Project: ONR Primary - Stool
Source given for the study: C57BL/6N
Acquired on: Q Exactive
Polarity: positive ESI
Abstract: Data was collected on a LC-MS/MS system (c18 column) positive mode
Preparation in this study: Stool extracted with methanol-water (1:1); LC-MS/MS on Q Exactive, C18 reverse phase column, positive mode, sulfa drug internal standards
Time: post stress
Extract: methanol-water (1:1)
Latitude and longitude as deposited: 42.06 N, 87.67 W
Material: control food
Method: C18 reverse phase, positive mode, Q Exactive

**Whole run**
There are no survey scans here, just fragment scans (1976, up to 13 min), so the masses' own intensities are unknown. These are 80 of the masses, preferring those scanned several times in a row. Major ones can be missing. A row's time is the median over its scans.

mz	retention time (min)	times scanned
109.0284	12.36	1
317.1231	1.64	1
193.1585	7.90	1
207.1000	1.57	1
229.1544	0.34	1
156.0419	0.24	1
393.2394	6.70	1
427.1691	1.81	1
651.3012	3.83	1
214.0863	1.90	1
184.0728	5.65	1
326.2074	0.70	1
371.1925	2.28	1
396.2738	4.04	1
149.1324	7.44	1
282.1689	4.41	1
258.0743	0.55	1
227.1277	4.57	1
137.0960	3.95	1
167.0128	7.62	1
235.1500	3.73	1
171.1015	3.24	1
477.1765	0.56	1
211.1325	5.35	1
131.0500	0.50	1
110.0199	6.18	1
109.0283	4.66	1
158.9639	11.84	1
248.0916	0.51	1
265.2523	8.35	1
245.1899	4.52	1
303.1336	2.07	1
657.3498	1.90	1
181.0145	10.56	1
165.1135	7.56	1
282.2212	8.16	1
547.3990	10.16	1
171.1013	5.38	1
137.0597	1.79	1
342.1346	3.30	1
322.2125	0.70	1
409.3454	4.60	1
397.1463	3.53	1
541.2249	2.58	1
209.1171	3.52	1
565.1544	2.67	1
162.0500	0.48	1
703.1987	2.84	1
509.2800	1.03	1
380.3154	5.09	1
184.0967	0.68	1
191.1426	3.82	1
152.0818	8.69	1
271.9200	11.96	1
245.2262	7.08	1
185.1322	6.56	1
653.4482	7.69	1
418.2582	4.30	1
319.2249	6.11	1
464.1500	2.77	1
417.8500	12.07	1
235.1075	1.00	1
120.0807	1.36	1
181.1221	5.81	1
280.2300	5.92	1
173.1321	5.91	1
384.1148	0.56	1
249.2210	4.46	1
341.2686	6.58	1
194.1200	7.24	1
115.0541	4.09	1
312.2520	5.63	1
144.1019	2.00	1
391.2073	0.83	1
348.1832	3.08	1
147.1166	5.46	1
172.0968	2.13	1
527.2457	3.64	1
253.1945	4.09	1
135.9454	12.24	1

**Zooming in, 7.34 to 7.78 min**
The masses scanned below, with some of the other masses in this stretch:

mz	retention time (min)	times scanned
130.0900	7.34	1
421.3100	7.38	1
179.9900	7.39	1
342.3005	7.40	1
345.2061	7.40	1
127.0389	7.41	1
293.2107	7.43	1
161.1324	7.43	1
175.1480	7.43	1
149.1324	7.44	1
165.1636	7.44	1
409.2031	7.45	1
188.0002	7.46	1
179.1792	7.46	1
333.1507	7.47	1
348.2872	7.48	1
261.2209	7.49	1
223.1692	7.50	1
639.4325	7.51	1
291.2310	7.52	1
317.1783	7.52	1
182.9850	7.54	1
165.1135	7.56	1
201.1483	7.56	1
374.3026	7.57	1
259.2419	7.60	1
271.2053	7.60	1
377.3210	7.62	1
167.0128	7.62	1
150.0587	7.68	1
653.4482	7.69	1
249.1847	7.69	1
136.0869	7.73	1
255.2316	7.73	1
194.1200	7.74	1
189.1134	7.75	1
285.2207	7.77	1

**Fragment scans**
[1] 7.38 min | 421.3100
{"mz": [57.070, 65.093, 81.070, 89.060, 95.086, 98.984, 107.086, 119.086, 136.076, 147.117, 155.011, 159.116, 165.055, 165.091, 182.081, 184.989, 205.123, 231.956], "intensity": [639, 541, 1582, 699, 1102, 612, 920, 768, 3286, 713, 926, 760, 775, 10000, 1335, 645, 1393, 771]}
Ion formula probably C29H41O2+. This scan alone may not settle the call. (p = 0.74).
Peak assignments:
57.070 C4H9+
81.070 C6H9+
95.086 C7H11+
107.086 C8H11+
119.086 C9H11+
147.117 C11H15+
159.116 C12H15+
165.091 C10H13O2+
205.123 C13H17O2+
Structure candidates, most likely first:
CC(C)=CCCC(C)=CC=CC(C)=CC=CC1(C)CCc2c(C)c(O)c(C)c(C)c2O1 as [M+H]+ 0.12
COc1cc(C)c(OC)c(CC=C(C)CC(O)C=C(C)CCC=C(C)C(O)CC=C(C)C)c1 as [M+H-2H2O]+ (in silico) 0.03
other 0.85

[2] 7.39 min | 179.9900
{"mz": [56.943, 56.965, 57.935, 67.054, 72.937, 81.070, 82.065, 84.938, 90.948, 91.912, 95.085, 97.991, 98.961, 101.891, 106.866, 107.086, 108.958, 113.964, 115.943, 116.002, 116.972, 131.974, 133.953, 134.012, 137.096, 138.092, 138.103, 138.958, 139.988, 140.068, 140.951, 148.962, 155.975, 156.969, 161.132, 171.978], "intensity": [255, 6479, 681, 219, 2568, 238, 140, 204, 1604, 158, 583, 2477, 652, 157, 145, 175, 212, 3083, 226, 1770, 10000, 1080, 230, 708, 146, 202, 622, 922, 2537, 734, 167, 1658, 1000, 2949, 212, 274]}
Likely inorganic or metal-containing ion. (p = 0.80)

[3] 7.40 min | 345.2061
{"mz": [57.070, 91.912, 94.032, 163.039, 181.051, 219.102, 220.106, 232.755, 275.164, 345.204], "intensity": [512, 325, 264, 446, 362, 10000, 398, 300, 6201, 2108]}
Ion formula probably C21H29O4+. (p = 0.77).
Peak assignments:
57.070 C4H9+
163.039 C9H7O3+
219.102 C13H15O3+
275.164 C17H23O3+ (loss of C4H6O)
345.204 C21H29O4+ (precursor)

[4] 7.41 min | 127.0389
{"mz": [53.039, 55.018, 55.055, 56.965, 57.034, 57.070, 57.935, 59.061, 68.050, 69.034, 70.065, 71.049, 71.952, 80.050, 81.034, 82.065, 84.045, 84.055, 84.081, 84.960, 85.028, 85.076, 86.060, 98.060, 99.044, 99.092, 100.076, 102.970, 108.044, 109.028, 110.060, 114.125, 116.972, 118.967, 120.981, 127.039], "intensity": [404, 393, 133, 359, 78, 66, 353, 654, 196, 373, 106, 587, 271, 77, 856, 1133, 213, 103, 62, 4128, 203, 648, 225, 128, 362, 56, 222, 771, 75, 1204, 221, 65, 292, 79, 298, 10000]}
The ion is C6H7O3+.

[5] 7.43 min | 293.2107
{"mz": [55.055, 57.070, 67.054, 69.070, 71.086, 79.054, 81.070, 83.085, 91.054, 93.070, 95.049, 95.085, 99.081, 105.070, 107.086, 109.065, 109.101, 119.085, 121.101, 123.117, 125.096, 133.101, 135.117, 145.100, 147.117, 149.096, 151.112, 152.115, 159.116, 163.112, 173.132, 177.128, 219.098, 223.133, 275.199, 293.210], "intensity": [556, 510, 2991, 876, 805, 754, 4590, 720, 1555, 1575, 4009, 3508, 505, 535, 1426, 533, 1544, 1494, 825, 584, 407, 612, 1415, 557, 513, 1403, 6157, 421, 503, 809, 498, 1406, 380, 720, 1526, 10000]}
The ion is C18H29O3+. (p = 1.00).
Peak assignments:
55.055 C4H7+
57.070 C4H9+
67.054 C5H7+
69.070 C5H9+
71.086 C5H11+
79.054 C6H7+
81.070 C6H9+
83.085 C6H11+
91.054 C7H7+
93.070 C7H9+
95.049 C6H7O+
95.085 C7H11+
99.081 C6H11O+
105.070 C8H9+
107.086 C8H11+
109.065 C7H9O+
109.101 C8H13+
119.085 C9H11+
121.101 C9H13+
123.117 C9H15+
125.096 C8H13O+
133.101 C10H13+
135.117 C10H15+
147.117 C11H15+
149.096 C10H13O+
151.112 C10H15O+
159.116 C12H15+
163.112 C11H15O+
173.132 C13H17+
177.128 C12H17O+
223.133 C13H19O3+ (loss of C5H10)
275.199 C18H27O2+ (loss of H2O)
293.210 C18H29O3+ (precursor)

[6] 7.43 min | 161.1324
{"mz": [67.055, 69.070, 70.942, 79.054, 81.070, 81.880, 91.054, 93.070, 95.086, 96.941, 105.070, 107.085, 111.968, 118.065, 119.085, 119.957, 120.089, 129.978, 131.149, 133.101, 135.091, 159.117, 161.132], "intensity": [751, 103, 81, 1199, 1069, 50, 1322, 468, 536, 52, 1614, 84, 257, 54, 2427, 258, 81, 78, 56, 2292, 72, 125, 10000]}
The ion is C12H17+. (p = 0.99).
Peak assignments:
67.055 C5H7+ (loss of C7H10)
69.070 C5H9+ (loss of C7H8)
79.054 C6H7+ (loss of C6H10)
81.070 C6H9+ (loss of C6H8)
91.054 C7H7+ (loss of C5H10)
93.070 C7H9+ (loss of C5H8)
95.086 C7H11+ (loss of C5H6)
105.070 C8H9+ (loss of C4H8)
119.085 C9H11+ (loss of C3H6)
133.101 C10H13+ (loss of C2H4)
161.132 C12H17+ (precursor)

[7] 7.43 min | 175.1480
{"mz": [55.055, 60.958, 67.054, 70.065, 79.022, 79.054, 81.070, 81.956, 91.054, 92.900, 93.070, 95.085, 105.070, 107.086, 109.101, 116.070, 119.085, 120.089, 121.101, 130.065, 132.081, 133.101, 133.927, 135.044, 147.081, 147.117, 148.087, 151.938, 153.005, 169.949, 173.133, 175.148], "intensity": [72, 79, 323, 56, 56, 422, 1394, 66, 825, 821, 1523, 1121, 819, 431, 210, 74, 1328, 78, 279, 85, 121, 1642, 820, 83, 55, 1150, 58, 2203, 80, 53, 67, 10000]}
The ion is C13H19+. (p = 1.00).
Peak assignments:
67.054 C5H7+
79.054 C6H7+ (loss of C7H12)
81.070 C6H9+ (loss of C7H10)
91.054 C7H7+ (loss of C6H12)
93.070 C7H9+ (loss of C6H10)
95.085 C7H11+ (loss of C6H8)
105.070 C8H9+ (loss of C5H10)
107.086 C8H11+ (loss of C5H8)
109.101 C8H13+ (loss of C5H6)
119.085 C9H11+ (loss of C4H8)
121.101 C9H13+ (loss of C4H6)
133.101 C10H13+ (loss of C3H6)
147.117 C11H15+ (loss of C2H4)
175.148 C13H19+ (precursor)

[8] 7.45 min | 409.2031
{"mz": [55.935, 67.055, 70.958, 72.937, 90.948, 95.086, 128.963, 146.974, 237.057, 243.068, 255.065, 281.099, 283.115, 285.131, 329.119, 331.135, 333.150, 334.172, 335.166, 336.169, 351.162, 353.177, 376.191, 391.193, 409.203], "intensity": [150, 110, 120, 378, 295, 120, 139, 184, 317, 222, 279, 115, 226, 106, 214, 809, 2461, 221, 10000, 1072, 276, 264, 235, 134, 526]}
Candidate ion formulas, none certain: C23H26FN4O2+, score 0.13.

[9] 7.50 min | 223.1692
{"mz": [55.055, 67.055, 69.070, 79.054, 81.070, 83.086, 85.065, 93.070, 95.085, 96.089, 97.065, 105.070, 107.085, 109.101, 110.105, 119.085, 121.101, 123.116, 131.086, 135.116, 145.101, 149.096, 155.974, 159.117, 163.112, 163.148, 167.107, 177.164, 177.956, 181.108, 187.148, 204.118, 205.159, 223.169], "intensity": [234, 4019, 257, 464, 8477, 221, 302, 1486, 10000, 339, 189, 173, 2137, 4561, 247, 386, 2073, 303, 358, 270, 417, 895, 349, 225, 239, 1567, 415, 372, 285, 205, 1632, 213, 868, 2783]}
The ion is C14H23O2+. (p = 1.00).
Peak assignments:
67.055 C5H7+
79.054 C6H7+
81.070 C6H9+
93.070 C7H9+
95.085 C7H11+
107.085 C8H11+
109.101 C8H13+
121.101 C9H13+
145.101 C11H13+
149.096 C10H13O+ (loss of C4H10O)
163.148 C12H19+ (loss of C2H4O2)
167.107 C10H15O2+ (loss of C4H8)
187.148 C14H19+ (loss of 2 H2O)
205.159 C14H21O+ (loss of H2O)
223.169 C14H23O2+ (precursor)

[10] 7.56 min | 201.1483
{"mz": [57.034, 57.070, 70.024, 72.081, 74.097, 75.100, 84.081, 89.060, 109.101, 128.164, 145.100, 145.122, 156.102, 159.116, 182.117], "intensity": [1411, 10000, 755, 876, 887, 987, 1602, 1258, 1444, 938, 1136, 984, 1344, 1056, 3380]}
Low-mass fragments fit 156.102 C8H14NO2+, 145.122 C8H17O2+, 109.101 C8H13+, 89.060 C4H9O2+, 57.070 C4H9+, 57.034 C3H5O+.

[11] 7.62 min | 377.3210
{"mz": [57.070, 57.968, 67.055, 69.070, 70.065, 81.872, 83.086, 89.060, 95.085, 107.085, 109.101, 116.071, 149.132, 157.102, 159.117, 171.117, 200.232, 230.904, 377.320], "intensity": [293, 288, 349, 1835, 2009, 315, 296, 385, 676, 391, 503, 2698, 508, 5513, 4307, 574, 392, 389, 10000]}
Low-mass fragments fit 171.117 C13H15+, 159.117 C12H15+, 157.102 C12H13+, 149.132 C11H17+, 116.071 C5H10NO2+, 109.101 C8H13+, 107.085 C8H11+, 95.085 C7H11+, 89.060 C4H9O2+, 83.086 C6H11+, 70.065 C4H8N+, 69.070 C5H9+, 67.055 C5H7+, 57.070 C4H9+. Commonly read as 70.065 (proline immonium), though other structures fit.

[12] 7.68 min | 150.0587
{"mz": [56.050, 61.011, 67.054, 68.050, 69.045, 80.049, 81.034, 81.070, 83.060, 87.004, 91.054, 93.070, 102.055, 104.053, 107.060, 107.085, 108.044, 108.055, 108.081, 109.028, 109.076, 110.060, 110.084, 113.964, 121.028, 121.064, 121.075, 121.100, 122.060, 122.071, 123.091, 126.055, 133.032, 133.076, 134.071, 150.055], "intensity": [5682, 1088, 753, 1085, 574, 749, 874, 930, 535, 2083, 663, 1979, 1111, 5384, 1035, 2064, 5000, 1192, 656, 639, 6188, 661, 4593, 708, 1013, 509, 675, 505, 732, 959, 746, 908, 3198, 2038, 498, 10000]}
Ion C5H12NO2S+, likely [M+H]+ of C5H11NO2S; structure open.

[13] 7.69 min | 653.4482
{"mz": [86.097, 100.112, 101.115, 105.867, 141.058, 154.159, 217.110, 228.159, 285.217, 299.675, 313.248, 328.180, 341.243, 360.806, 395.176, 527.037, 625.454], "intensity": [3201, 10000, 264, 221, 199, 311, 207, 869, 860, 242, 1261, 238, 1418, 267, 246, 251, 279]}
Tentatively Sporidesmolide II, CCC(C)C1N=C(O)C(C(C)C)OC(=O)C(CC(C)C)N(C)C(=O)C(C(C)C)N=C(O)C(C(C)C)OC(=O)C(CC(C)C)N=C1O or a related isomer (C34H60N4O8, [M+H]+). (p = 0.61). Likely class: Peptidomimetics.
Peak assignments:
86.097 C5H12N+
100.112 C6H14N+
228.159 C12H22NO3+
285.217 C15H29N2O3+
313.248 C17H33N2O3+
341.243 C18H33N2O4+

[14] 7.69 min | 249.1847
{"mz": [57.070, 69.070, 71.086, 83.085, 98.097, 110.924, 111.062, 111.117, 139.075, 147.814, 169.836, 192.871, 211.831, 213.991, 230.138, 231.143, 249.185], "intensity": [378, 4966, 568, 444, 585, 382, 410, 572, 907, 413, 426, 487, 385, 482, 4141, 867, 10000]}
Ion C16H25O2+, likely [M+H]+ of C16H24O2; structure open. This scan alone may not settle the call. (p = 0.85).
Peak assignments:
57.070 C4H9+
69.070 C5H9+
71.086 C5H11+
83.085 C6H11+
111.117 C8H15+
139.075 C8H11O2+
249.185 C16H25O2+ (precursor)

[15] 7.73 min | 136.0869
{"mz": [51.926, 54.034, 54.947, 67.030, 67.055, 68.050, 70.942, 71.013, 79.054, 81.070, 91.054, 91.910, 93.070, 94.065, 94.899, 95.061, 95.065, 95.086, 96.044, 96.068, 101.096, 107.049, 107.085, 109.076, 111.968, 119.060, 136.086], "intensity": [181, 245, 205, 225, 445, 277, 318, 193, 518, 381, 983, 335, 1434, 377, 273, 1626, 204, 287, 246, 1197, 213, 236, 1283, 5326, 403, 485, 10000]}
The ion is C7H10N3+. (p = 1.00).
Peak assignments:
54.034 C3H4N+ (loss of C4H6N2)
67.030 C3H3N2+ (loss of C4H7N)
67.055 C5H7+ (loss of C2H3N3)
68.050 C4H6N+ (loss of C3H4N2)
79.054 C6H7+ (loss of CH3N3)
81.070 C6H9+ (loss of CHN3)
94.065 C6H8N+ (loss of CH2N2)
95.061 C5H7N2+ (loss of C2H3N)
109.076 C6H9N2+ (loss of HCN)
119.060 C7H7N2+ (loss of NH3)
136.086 C7H10N3+ (precursor)

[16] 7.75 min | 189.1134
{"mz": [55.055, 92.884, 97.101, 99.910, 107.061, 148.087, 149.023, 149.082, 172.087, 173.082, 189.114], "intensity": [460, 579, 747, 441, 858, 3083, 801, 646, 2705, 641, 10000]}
The ion is C10H13N4+. (p = 1.00).
Peak assignments:
55.055 C4H7+
107.061 C6H7N2+ (loss of C4H6N2)
148.087 C8H10N3+ (loss of C2H3N)
149.082 C7H9N4+ (loss of C3H4)
172.087 C10H10N3+ (loss of NH3)
173.082 C9H9N4+ (loss of CH4)
189.114 C10H13N4+ (precursor)

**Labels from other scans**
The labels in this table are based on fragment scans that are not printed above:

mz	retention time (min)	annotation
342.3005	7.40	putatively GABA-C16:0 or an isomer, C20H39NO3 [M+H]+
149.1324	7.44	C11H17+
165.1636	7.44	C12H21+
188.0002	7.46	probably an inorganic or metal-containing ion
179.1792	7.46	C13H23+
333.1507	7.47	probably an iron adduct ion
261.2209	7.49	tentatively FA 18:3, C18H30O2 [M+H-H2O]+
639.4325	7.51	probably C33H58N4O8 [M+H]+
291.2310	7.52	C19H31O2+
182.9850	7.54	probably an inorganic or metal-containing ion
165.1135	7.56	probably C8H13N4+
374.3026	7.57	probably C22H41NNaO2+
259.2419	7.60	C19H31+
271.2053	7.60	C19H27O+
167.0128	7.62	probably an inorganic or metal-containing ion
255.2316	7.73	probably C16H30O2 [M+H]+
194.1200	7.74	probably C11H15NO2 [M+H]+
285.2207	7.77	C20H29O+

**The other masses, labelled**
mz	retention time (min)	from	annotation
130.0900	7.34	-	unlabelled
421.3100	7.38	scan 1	tentatively C29H41O2+
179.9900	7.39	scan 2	probably an inorganic or metal-containing ion
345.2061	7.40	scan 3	tentatively C21H29O4+
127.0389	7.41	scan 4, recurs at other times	probably C6H7O3+ (perhaps background, or a peak's tail)
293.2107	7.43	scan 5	C18H29O3+
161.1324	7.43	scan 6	C12H17+
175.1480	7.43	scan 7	C13H19+
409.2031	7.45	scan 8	unlabelled
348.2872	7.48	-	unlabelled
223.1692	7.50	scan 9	C14H23O2+
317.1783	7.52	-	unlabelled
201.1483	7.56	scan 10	unlabelled
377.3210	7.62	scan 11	unlabelled
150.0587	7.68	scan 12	probably C5H11NO2S [M+H]+
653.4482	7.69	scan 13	tentatively Sporidesmolide II or an isomer, C34H60N4O8 [M+H]+
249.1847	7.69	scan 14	probably C16H24O2 [M+H]+
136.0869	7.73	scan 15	C7H10N3+
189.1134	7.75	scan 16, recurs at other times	C10H13N4+ (perhaps background, or a peak's tail)